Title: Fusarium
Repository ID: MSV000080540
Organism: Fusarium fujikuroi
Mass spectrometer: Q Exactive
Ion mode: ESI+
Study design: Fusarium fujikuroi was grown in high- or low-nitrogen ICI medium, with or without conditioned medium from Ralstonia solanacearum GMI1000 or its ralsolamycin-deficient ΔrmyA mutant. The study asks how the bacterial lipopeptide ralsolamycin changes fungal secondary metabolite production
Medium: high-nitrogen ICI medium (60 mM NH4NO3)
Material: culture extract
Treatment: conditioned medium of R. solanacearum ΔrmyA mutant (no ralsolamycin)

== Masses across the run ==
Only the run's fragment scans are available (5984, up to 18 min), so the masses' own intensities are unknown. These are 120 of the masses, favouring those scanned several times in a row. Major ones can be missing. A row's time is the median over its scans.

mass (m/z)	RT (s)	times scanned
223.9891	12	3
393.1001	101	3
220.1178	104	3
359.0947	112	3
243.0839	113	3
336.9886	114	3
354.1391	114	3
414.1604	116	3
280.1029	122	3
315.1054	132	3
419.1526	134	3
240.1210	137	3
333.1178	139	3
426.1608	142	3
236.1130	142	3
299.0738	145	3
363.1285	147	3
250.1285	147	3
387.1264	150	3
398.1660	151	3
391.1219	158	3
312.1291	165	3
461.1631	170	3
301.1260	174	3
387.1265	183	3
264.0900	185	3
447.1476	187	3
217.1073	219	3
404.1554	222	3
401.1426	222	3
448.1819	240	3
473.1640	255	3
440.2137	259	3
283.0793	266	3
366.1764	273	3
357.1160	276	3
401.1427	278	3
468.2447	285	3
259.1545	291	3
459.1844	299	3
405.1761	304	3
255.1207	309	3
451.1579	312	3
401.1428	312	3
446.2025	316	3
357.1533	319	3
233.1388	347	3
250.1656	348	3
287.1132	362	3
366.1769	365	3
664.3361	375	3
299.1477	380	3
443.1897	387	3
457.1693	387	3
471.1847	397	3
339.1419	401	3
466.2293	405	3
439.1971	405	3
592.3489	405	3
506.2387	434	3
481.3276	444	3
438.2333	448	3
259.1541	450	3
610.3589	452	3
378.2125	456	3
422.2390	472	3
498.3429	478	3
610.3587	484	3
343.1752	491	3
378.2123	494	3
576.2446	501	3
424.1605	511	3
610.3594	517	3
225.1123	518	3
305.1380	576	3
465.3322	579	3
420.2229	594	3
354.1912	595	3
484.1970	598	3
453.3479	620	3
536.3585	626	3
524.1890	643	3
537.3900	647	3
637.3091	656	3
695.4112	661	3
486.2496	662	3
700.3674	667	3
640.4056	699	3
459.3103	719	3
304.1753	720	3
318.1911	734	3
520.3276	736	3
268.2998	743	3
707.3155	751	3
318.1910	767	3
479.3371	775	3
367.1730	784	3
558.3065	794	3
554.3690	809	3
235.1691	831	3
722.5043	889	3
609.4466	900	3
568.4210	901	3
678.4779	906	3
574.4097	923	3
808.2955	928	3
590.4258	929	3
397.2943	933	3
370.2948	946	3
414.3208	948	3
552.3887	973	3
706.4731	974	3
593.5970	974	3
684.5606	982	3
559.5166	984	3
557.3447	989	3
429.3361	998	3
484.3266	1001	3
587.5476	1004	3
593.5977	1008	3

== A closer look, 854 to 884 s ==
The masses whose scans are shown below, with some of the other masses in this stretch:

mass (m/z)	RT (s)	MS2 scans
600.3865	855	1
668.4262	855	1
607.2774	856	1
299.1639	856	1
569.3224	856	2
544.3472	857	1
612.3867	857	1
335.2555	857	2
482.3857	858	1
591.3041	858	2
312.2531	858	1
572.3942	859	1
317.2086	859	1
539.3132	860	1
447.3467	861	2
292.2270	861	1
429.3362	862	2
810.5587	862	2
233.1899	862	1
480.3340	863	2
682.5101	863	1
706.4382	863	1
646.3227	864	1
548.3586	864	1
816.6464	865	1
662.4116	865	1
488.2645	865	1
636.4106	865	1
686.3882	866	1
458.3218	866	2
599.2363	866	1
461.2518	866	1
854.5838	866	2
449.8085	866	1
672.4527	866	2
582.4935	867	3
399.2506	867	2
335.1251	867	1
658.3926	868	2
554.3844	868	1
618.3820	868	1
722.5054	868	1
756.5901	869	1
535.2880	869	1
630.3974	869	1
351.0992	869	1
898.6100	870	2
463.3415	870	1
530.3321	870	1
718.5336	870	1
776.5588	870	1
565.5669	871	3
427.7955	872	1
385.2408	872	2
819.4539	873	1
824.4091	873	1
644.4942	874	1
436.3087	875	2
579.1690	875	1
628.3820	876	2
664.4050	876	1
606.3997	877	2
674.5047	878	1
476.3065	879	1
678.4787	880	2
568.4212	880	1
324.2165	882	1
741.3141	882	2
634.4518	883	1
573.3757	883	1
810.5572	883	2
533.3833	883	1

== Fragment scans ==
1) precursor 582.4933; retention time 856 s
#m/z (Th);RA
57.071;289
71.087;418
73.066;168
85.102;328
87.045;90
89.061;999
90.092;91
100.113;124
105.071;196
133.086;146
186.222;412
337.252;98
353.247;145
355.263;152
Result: Best ion formula, uncertain: C31H68NO8+. Estimated probability 0.83.
Peaks: 186.222 C12H28N+ | 105.071 C8H9+ | 87.045 C4H7O2+ | 85.102 C6H13+ | 73.066 C4H9O+ | 71.087 C5H11+ | 57.071 C4H9+

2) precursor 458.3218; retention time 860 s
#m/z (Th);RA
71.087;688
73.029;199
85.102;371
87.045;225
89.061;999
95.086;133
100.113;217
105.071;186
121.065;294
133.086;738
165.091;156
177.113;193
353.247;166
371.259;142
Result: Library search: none. Tentative formulas, best first: C23H44N3O6+ 0.18. Fragments with one fitting formula: 105.071 C8H9+, 100.113 C6H14N+, 95.086 C7H11+, 89.061 C4H9O2+, 87.045 C4H7O2+, 85.102 C6H13+, 73.029 C3H5O2+, 71.087 C5H11+.

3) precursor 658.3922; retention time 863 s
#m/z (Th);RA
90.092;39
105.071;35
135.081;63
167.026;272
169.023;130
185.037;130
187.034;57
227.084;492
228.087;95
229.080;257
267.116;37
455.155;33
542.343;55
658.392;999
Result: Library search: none. No confident formula. Fragments with one fitting formula: 105.071 C8H9+, 90.092 C4H12NO+.

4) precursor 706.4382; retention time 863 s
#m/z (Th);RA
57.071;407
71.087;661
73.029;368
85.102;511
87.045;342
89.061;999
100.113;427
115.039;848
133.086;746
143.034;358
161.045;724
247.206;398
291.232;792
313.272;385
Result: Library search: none. No confident formula. Fragments with one fitting formula: 115.039 C5H7O3+, 100.113 C6H14N+, 89.061 C4H9O2+, 87.045 C4H7O2+, 85.102 C6H13+, 73.029 C3H5O2+, 71.087 C5H11+, 57.071 C4H9+.

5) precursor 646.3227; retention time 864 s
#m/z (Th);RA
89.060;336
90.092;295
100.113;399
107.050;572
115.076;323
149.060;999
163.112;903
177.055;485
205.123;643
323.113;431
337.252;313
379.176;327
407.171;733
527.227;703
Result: Best ion formula, uncertain: C34H48NO11+. Estimated probability 0.78.
Peaks: 527.227 C29H35O9+ (loss of C5H13NO2) | 407.171 C21H27O8+ | 379.176 C20H27O7+ | 337.252 C24H33O+ | 323.113 C16H19O7+ | 205.123 C13H17O2+ | 177.055 C10H9O3+ | 163.112 C11H15O+ | 149.060 C9H9O2+ | 115.076 C6H11O2+ | 107.050 C7H7O+ | 89.060 C4H9O2+

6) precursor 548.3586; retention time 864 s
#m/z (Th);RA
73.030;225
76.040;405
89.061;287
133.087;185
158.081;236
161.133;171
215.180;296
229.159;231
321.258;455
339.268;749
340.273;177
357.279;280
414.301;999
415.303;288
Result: Likely formula C31H49NO7 ([M+H]+, ion C31H50NO7+). Estimated probability 0.87.
Peaks: 414.301 C26H40NO3+ (loss of C5H10O4) | 357.279 C24H37O2+ (loss of C7H13NO5) | 339.268 C24H35O+ | 321.258 C24H33+ | 229.159 C16H21O+ | 215.180 C16H23+ | 161.133 C12H17+ | 158.081 C7H12NO3+ | 76.040 C2H6NO2+ | 73.030 C3H5O2+
Chance of each structure for C31H49NO7 [M+H]+: CC(=O)CCC(=O)OC1CCC2(C)C(CCC3C2CC(O)C2(C)C(C(C)CCC(=O)NCC(=O)O)CCC32)C1 (in silico), p=0.10 | CC(=O)CCC(=O)OC1CC2C(CCC3CC(O)CCC32C)C2CCC(C(C)CCC(=O)NCC(=O)O)C12C (in silico), p=0.04 | something else, p=0.86

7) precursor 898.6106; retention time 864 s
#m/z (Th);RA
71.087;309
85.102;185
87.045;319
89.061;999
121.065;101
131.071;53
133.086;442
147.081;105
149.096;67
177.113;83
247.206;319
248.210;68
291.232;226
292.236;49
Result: Tentatively CCCCCCCCCc1ccc(OCCOCCOCCOCCOCCOCCOCCOCCOCCOCCOCCOCCOCCOCCOCCO)cc1 or a related isomer (C45H84O16, [M+NH4]+). Estimated probability 0.52.
Peaks: 291.232 C19H31O2+ | 247.206 C17H27O+ | 177.113 C8H17O4+ | 149.096 C10H13O+ | 147.081 C10H11O+ | 133.086 C6H13O3+ | 131.071 C6H11O3+ | 121.065 C8H9O+ | 89.061 C4H9O2+ | 87.045 C4H7O2+ | 85.102 C6H13+ | 71.087 C5H11+
Chance of each structure for C45H84O16 [M+NH4]+: CCCCCCCCCc1ccc(OCCOCCOCCOCCOCCOCCOCCOCCOCCOCCOCCOCCOCCOCCOCCO)cc1, p=0.39 | CCC(C)CCC(CC)c1ccc(OCCOCCOCCOCCOCCOCCOCCOCCOCCOCCOCCOCCOCCOCCOCCO)cc1, p=0.04 | something else, p=0.57

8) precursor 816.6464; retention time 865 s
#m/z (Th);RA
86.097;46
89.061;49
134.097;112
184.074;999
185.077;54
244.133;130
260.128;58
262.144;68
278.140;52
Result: Lipid: PC 38:1 (C46H90NO8P, [M+H]+).
Peaks: 278.140 C15H20NO4+ | 262.144 C15H20NO3+ | 184.074 C5H15NO4P+ | 134.097 C9H12N+ | 86.097 C5H12N+

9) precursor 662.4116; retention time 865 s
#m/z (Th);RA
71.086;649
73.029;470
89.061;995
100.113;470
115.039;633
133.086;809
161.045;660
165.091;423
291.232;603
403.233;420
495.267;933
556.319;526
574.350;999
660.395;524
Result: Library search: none. No confident formula. Fragments with one fitting formula: 115.039 C5H7O3+, 100.113 C6H14N+, 89.061 C4H9O2+, 73.029 C3H5O2+, 71.086 C5H11+.

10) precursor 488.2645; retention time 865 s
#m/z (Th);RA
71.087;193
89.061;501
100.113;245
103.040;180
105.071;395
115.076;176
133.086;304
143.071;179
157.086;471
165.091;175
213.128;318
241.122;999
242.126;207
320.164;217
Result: Likely formula C27H37NO7 ([M+H]+, ion C27H38NO7+). Estimated probability 0.81.
Peaks: 320.164 C18H24O5+• | 241.122 C16H17O2+ | 213.128 C15H17O+ | 165.091 C10H13O2+ | 157.086 C8H13O3+ | 115.076 C6H11O2+ | 105.071 C8H9+ | 103.040 C4H7O3+ | 100.113 C6H14N+ | 71.087 C5H11+

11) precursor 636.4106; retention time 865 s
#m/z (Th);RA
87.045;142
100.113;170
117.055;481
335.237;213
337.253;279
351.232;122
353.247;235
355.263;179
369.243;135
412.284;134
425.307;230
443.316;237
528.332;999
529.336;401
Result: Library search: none. Tentative formulas, best first: C35H58NO9+ 0.39. Fragments with one fitting formula: 117.055 C5H9O3+, 100.113 C6H14N+, 87.045 C4H7O2+.

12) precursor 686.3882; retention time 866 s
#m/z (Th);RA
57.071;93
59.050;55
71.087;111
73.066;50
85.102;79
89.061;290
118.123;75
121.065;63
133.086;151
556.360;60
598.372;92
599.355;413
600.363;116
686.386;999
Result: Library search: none. Tentative formulas, best first: C31H61NO13P+ 0.13. Fragments with one fitting formula: 118.123 C6H16NO+, 89.061 C4H9O2+, 85.102 C6H13+, 73.066 C4H9O+, 71.087 C5H11+, 59.050 C3H7O+, 57.071 C4H9+.

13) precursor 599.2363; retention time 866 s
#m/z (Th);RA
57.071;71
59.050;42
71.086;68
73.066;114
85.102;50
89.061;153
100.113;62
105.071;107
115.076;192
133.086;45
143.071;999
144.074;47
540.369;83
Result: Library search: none. No confident formula. Fragments with one fitting formula: 105.071 C8H9+, 100.113 C6H14N+, 89.061 C4H9O2+, 85.102 C6H13+, 73.066 C4H9O+, 71.086 C5H11+, 57.071 C4H9+.

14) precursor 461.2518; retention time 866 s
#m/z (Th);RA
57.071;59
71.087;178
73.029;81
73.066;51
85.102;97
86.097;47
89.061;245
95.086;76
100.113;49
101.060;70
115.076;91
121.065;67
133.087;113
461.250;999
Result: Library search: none. No confident formula. Fragments with one fitting formula: 101.060 C5H9O2+, 100.113 C6H14N+, 95.086 C7H11+, 89.061 C4H9O2+, 86.097 C5H12N+, 85.102 C6H13+, 73.066 C4H9O+, 73.029 C3H5O2+, 71.087 C5H11+, 57.071 C4H9+.

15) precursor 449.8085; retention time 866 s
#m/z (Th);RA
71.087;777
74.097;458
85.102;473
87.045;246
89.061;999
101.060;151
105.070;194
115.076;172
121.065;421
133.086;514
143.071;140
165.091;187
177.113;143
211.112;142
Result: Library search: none. No confident formula. Fragments with one fitting formula: 115.076 C6H11O2+, 105.070 C8H9+, 89.061 C4H9O2+, 87.045 C4H7O2+, 85.102 C6H13+, 74.097 C4H12N+, 71.087 C5H11+.

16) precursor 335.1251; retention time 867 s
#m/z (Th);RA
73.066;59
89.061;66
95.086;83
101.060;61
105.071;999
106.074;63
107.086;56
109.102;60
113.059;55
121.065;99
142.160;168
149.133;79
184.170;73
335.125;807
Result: [M+Na]+ of C19H20O4; probably Benzyl butyl phthalate, CCCCOC(=O)c1ccccc1C(=O)OCc1ccccc1 or a near isomer. Another ion of the same compound would help confirm this. Estimated probability 0.75.
Peaks: 335.125 precursor | 149.133 C11H17+ (loss of C8H3NaO4) | 121.065 C8H9O+ | 113.059 C4H10NaO2+ | 109.102 C8H13+ | 107.086 C8H11+ | 105.071 C8H9+ | 101.060 C5H9O2+ | 95.086 C7H11+ | 73.066 C4H9O+

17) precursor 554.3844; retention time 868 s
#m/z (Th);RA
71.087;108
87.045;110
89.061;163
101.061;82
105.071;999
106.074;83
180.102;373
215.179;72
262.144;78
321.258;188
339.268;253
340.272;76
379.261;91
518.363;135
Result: Likely formula C34H51NO5 ([M+H]+, ion C34H52NO5+). Estimated probability 0.90.
Peaks: 518.363 C34H48NO3+ (loss of 2 H2O) | 339.268 C24H35O+ | 321.258 C24H33+ | 262.144 C15H20NO3+ | 215.179 C16H23+ | 180.102 C10H14NO2+ | 105.071 C8H9+ | 101.061 C5H9O2+ | 87.045 C4H7O2+ | 71.087 C5H11+
Chance of each structure for C34H51NO5 [M+H]+: CC(CCC(=O)NCC(=O)OCCc1ccccc1)C1CCC2C3CCC4CC(O)CCC4(C)C3CC(O)C12C (in silico), p=0.11 | CC(CCC(=O)NCC(=O)OCCc1ccccc1)C1CCC2C3C(O)CC4CCCCC4(C)C3CC(O)C12C (in silico), p=0.03 | something else, p=0.86

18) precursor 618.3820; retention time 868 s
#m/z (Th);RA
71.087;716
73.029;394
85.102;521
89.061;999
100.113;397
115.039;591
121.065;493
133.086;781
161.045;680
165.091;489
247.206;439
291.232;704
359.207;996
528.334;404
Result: Best ion formula, uncertain: C31H56NO11+. Estimated probability 0.77.
Peaks: 528.334 C31H46NO6+ | 359.207 C18H31O7+ | 291.232 C19H31O2+ | 247.206 C17H27O+ | 165.091 C10H13O2+ | 161.045 C6H9O5+ | 133.086 C6H13O3+ | 121.065 C8H9O+ | 115.039 C5H7O3+ | 89.061 C4H9O2+ | 85.102 C6H13+ | 73.029 C3H5O2+ | 71.087 C5H11+

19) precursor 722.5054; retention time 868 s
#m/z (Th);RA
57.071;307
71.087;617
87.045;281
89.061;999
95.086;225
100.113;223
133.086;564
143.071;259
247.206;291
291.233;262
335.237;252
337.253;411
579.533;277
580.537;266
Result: Best ion formula, uncertain: C37H72NO12+. Estimated probability 0.81.
Peaks: 337.253 C24H33O+ | 335.237 C24H31O+ | 291.233 C19H31O2+ | 247.206 C17H27O+ | 133.086 C6H13O3+ | 95.086 C7H11+ | 89.061 C4H9O2+ | 87.045 C4H7O2+ | 71.087 C5H11+ | 57.071 C4H9+

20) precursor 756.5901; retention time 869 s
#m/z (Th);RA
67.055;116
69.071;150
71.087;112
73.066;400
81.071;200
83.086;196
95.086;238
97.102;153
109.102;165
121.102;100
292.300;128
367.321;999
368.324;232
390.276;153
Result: Likely formula C43H82NO7P ([M+H]+, ion C43H83NO7P+). Estimated probability 0.98.
Peaks: 390.276 C20H41NO4P+ | 367.321 C23H43O3+ | 292.300 C20H38N+ | 121.102 C9H13+ | 109.102 C8H13+ | 97.102 C7H13+ | 95.086 C7H11+ | 83.086 C6H11+ | 81.071 C6H9+ | 73.066 C4H9O+ | 71.087 C5H11+ | 69.071 C5H9+ | 67.055 C5H7+

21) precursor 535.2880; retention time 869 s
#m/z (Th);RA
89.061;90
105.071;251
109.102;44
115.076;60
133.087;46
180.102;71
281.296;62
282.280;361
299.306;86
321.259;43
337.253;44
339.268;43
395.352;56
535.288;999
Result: Best ion formula, uncertain: C27H44NaO9+. Another ion of the same compound would help confirm this.

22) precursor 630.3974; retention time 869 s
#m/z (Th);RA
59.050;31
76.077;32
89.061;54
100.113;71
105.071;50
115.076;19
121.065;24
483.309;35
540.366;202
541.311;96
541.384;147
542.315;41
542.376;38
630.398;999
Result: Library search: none. No confident formula. Fragments with one fitting formula: 105.071 C8H9+, 100.113 C6H14N+, 89.061 C4H9O2+, 76.077 C3H10NO+, 59.050 C3H7O+.

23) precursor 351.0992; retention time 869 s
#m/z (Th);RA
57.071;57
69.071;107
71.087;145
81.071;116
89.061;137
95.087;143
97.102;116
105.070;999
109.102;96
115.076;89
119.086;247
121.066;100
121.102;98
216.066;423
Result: Comes out with scan 16, and together they fit one molecule, C19H20O4, as [M+Na]+ there and [M+K]+ here. The ion is then C19H20KO4+.
Peaks: 121.102 C9H13+ | 121.066 C8H9O+ | 119.086 C9H11+ | 115.076 C6H11O2+ | 109.102 C8H13+ | 105.070 C8H9+ | 97.102 C7H13+ | 95.087 C7H11+ | 81.071 C6H9+ | 71.087 C5H11+ | 69.071 C5H9+ | 57.071 C4H9+

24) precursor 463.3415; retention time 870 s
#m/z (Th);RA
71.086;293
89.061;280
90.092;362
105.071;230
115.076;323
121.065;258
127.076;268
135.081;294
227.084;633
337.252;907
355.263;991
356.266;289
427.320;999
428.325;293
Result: Likely formula C28H46O5 ([M+H]+, ion C28H47O5+). Estimated probability 0.74. Likely class: Steroids and steroid derivatives.
Peaks: 427.320 C28H43O3+ (loss of 2 H2O) | 135.081 C9H11O+ | 127.076 C7H11O2+ | 121.065 C8H9O+ | 115.076 C6H11O2+ | 105.071 C8H9+ | 71.086 C5H11+

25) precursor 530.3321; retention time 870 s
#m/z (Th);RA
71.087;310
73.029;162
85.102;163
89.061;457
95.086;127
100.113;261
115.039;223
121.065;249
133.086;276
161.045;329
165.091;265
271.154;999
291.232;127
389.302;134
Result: Best ion formula, uncertain: C27H48NO9+. Estimated probability 0.72.
Peaks: 291.232 C19H31O2+ | 271.154 C14H23O5+ | 165.091 C10H13O2+ | 161.045 C6H9O5+ | 133.086 C6H13O3+ | 121.065 C8H9O+ | 115.039 C5H7O3+ | 95.086 C7H11+ | 89.061 C4H9O2+ | 85.102 C6H13+ | 73.029 C3H5O2+ | 71.087 C5H11+

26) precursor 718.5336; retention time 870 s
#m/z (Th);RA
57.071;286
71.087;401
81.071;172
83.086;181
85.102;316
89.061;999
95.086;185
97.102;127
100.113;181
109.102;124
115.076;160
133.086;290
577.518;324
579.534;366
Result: [M+H]+ of PE 34:1, C39H76NO8P (rule-based lipid annotation). Sum composition; the individual chains are not resolved.
Peaks: 579.534 C37H71O4+ (loss of C2H6NO4P) | 577.518 C37H69O4+ (loss of C2H8NO4P) | 115.076 C6H11O2+ | 109.102 C8H13+ | 100.113 C6H14N+ | 97.102 C7H13+ | 95.086 C7H11+ | 85.102 C6H13+ | 83.086 C6H11+ | 81.071 C6H9+ | 71.087 C5H11+ | 57.071 C4H9+

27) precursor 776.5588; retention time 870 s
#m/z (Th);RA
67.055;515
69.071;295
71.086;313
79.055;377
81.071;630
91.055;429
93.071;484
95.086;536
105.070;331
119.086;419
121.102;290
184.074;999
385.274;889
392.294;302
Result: Ion formula C45H79NO7P+; adduct and structure open. Estimated probability 1.00.
Peaks: 392.294 C20H43NO4P+ | 184.074 C5H15NO4P+ | 121.102 C9H13+ | 119.086 C9H11+ | 105.070 C8H9+ | 95.086 C7H11+ | 93.071 C7H9+ | 91.055 C7H7+ | 81.071 C6H9+ | 79.055 C6H7+ | 71.086 C5H11+ | 69.071 C5H9+ | 67.055 C5H7+

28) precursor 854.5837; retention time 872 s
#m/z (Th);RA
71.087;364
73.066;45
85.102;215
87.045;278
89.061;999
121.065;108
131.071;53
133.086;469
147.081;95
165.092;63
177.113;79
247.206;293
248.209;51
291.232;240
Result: Tentatively CCCCCCCCCc1ccc(OCCOCCOCCOCCOCCOCCOCCOCCOCCOCCOCCOCCOCCOCCO)cc1 or a related isomer (C43H80O15, [M+NH4]+). Estimated probability 0.52.
Peaks: 291.232 C19H31O2+ | 247.206 C17H27O+ | 177.113 C8H17O4+ | 165.092 C10H13O2+ | 147.081 C10H11O+ | 133.086 C6H13O3+ | 131.071 C6H11O3+ | 121.065 C8H9O+ | 89.061 C4H9O2+ | 87.045 C4H7O2+ | 85.102 C6H13+ | 73.066 C4H9O+ | 71.087 C5H11+
Chance of each structure for C43H80O15 [M+NH4]+: CCCCCCCCCc1ccc(OCCOCCOCCOCCOCCOCCOCCOCCOCCOCCOCCOCCOCCOCCO)cc1, p=0.33 | CCC(C)CCC(CC)c1ccc(OCCOCCOCCOCCOCCOCCOCCOCCOCCOCCOCCOCCOCCOCCO)cc1, p=0.06 | CCCCCCC(C)(C)c1ccc(OCCOCCOCCOCCOCCOCCOCCOCCOCCOCCOCCOCCOCCOCCO)cc1, p=0.04 | something else, p=0.57

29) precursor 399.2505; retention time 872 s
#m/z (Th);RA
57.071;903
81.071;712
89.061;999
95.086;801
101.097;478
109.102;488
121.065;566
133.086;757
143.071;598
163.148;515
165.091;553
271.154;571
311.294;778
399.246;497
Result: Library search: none. No confident formula. Fragments with one fitting formula: 109.102 C8H13+, 101.097 C6H13O+, 95.086 C7H11+, 89.061 C4H9O2+, 81.071 C6H9+, 57.071 C4H9+.

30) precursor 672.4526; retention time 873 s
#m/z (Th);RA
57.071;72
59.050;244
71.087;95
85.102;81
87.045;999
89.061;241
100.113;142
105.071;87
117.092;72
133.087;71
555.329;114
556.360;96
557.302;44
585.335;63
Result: Best ion formula, uncertain: C32H66NO13+. Estimated probability 0.61.
Peaks: 133.087 C6H13O3+ | 117.092 C6H13O2+ | 105.071 C8H9+ | 89.061 C4H9O2+ | 87.045 C4H7O2+ | 85.102 C6H13+ | 71.087 C5H11+ | 59.050 C3H7O+ | 57.071 C4H9+
Chance of each structure for C32H62O13 [M+NH4]+: CCCCCCCCCC(=O)OCCOCCOCCOCCOCCOCCOCCOCCOCCOCCOC(C)=O, p=0.46 | something else, p=0.54

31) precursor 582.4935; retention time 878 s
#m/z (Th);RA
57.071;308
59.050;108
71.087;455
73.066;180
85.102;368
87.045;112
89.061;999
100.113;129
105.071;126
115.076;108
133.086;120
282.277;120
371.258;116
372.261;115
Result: Tentatively CCCCCCCCCCCCCCCCCOCCOCCOCCOCCOCCOCCOCCO or a related isomer (C31H64O8, [M+NH4]+). Estimated probability 0.51.
Peaks: 115.076 C6H11O2+ | 105.071 C8H9+ | 87.045 C4H7O2+ | 85.102 C6H13+ | 73.066 C4H9O+ | 71.087 C5H11+ | 59.050 C3H7O+ | 57.071 C4H9+
Chance of each structure for C31H64O8 [M+NH4]+: CCCCCCCCCCCCCCCCCOCCOCCOCCOCCOCCOCCOCCO, p=0.18 | CCCCCCCCCCCCCCOCC(C)OCC(C)OCC(C)OCCOCCOCCOCCO, p=0.08 | CCCCCCCCCCCCCCCOCC(C)OCC(C)OCCOCCOCCOCCOCCO, p=0.07 | something else, p=0.67

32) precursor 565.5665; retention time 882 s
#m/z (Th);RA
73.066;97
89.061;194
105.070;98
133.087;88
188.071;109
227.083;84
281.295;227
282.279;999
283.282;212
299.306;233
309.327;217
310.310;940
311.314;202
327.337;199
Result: [M+H]+ of C36H72N2O2; probably N-[2-(hexadecanoylamino)ethyl]octadecanamide, CCCCCCCCCCCCCCCCCC(=O)NCCNC(=O)CCCCCCCCCCCCCCC or a near isomer. Estimated probability 0.71.
Peaks: 327.337 C20H43N2O+ | 310.310 C20H40NO+ | 309.327 C20H41N2+ | 299.306 C18H39N2O+ | 282.279 C18H36NO+ | 281.295 C18H37N2+ | 105.070 C8H9+ | 73.066 C4H9O+

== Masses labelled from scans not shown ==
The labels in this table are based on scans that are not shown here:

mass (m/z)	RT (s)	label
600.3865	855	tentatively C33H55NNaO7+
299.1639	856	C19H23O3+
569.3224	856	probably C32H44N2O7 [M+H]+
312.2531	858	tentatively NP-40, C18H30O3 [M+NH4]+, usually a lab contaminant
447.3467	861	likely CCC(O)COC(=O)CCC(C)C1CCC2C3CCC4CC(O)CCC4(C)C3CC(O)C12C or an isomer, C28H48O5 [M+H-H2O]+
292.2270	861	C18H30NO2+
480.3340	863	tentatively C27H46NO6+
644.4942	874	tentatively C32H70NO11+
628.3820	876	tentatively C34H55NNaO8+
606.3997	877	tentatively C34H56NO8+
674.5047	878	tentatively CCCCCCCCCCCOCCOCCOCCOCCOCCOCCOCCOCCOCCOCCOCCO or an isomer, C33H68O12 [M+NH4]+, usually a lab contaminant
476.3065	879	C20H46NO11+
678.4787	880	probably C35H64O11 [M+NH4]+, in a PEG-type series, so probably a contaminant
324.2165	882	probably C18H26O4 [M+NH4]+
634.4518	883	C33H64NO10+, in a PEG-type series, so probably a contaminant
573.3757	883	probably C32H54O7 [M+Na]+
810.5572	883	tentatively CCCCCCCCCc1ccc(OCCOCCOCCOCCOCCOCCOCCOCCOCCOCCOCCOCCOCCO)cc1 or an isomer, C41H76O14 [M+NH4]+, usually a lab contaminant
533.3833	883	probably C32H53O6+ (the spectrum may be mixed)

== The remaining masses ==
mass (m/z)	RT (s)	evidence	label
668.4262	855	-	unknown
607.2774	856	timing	probably [M+K]+ of the molecule that gives 569.3224 (C32H44N2O7)
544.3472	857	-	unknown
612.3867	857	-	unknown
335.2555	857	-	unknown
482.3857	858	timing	probably [M+NH4]+ of the molecule that gives 447.3467 (C28H48O5)
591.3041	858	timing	probably [M+Na]+ of the molecule that gives 569.3224 (C32H44N2O7)
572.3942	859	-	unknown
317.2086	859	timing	probably [M+Na]+ of the molecule that gives 312.2531 (tentatively NP-40), usually a lab contaminant
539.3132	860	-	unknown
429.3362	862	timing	probably [M+H-2H2O]+ of the molecule that gives 447.3467 (C28H48O5)
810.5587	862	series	likely a PEG-type polymer or detergent, one of a series 44.026 Da apart in neutral mass
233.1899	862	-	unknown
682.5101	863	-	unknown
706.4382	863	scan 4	unknown
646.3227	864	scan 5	tentatively C34H48NO11+
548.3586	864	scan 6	probably C31H49NO7 [M+H]+
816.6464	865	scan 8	PC 38:1, C46H90NO8P [M+H]+
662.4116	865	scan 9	unknown
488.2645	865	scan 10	probably C27H37NO7 [M+H]+
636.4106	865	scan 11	unknown
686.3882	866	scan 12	unknown
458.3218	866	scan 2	unknown
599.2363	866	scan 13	unknown
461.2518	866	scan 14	unknown
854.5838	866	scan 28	tentatively CCCCCCCCCc1ccc(OCCOCCOCCOCCOCCOCCOCCOCCOCCOCCOCCOCCOCCOCCO)cc1 or an isomer, C43H80O15 [M+NH4]+, usually a lab contaminant
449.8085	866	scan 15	unknown
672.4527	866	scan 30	tentatively C32H66NO13+
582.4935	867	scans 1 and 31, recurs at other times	tentatively CCCCCCCCCCCCCCCCCOCCOCCOCCOCCOCCOCCOCCO or an isomer, C31H64O8 [M+NH4]+, usually a lab contaminant (perhaps background, or a peak's tail)
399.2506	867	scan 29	unknown
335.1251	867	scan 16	likely Benzyl butyl phthalate or an isomer, C19H20O4 [M+Na]+, usually a lab contaminant
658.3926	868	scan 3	unknown
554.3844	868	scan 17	probably C34H51NO5 [M+H]+
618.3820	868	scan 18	tentatively C31H56NO11+
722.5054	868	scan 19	tentatively C37H72NO12+, in a PEG-type series, so probably a contaminant
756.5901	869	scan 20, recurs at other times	probably C43H82NO7P [M+H]+ (perhaps background, or a peak's tail)
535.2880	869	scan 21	tentatively C27H44NaO9+
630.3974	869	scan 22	unknown
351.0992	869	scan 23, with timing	probably [M+K]+ of the molecule that gives 335.1251 (likely Benzyl butyl phthalate or an isomer), usually a lab contaminant
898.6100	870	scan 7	tentatively CCCCCCCCCc1ccc(OCCOCCOCCOCCOCCOCCOCCOCCOCCOCCOCCOCCOCCOCCOCCO)cc1 or an isomer, C45H84O16 [M+NH4]+, usually a lab contaminant
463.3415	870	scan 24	probably C28H46O5 [M+H]+
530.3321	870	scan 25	tentatively C27H48NO9+
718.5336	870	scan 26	PE 34:1, C39H76NO8P [M+H]+
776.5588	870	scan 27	C45H79NO7P+
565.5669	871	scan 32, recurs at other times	likely N-[2-(hexadecanoylamino)ethyl]octadecanamide or an isomer, C36H72N2O2 [M+H]+, usually a lab contaminant (perhaps background, or a peak's tail)
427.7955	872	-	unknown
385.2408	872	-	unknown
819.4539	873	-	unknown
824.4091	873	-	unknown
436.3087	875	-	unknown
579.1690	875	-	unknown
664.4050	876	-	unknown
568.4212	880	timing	probably [M+NH4]+ of the molecule that gives 573.3757 (C32H54O7)
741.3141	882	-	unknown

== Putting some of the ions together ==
- At 856 s, 3 masses probably come from one molecule, C32H44N2O7: 569.3224 [M+H]+, 591.3041 [M+Na]+ and 607.2774 [M+K]+.
- At 858 s, 2 masses probably come from one molecule, tentatively NP-40 (C18H30O3), usually a lab contaminant: 312.2531 [M+NH4]+ and 317.2086 [M+Na]+.
- At 861 s, 3 masses probably come from one molecule, likely CCC(O)COC(=O)CCC(C)C1CCC2C3CCC4CC(O)CCC4(C)C3CC(O)C12C or an isomer (C28H48O5): 447.3467 [M+H-H2O]+, 482.3857 [M+NH4]+ and 429.3362 [M+H-2H2O]+.
- At 867 s, 2 masses probably come from one molecule, likely Benzyl butyl phthalate or an isomer (C19H20O4), usually a lab contaminant: 335.1251 [M+Na]+ and 351.0992 [M+K]+.
- At 883 s, 2 masses probably come from one molecule, C32H54O7: 573.3757 [M+Na]+ and 568.4212 [M+NH4]+.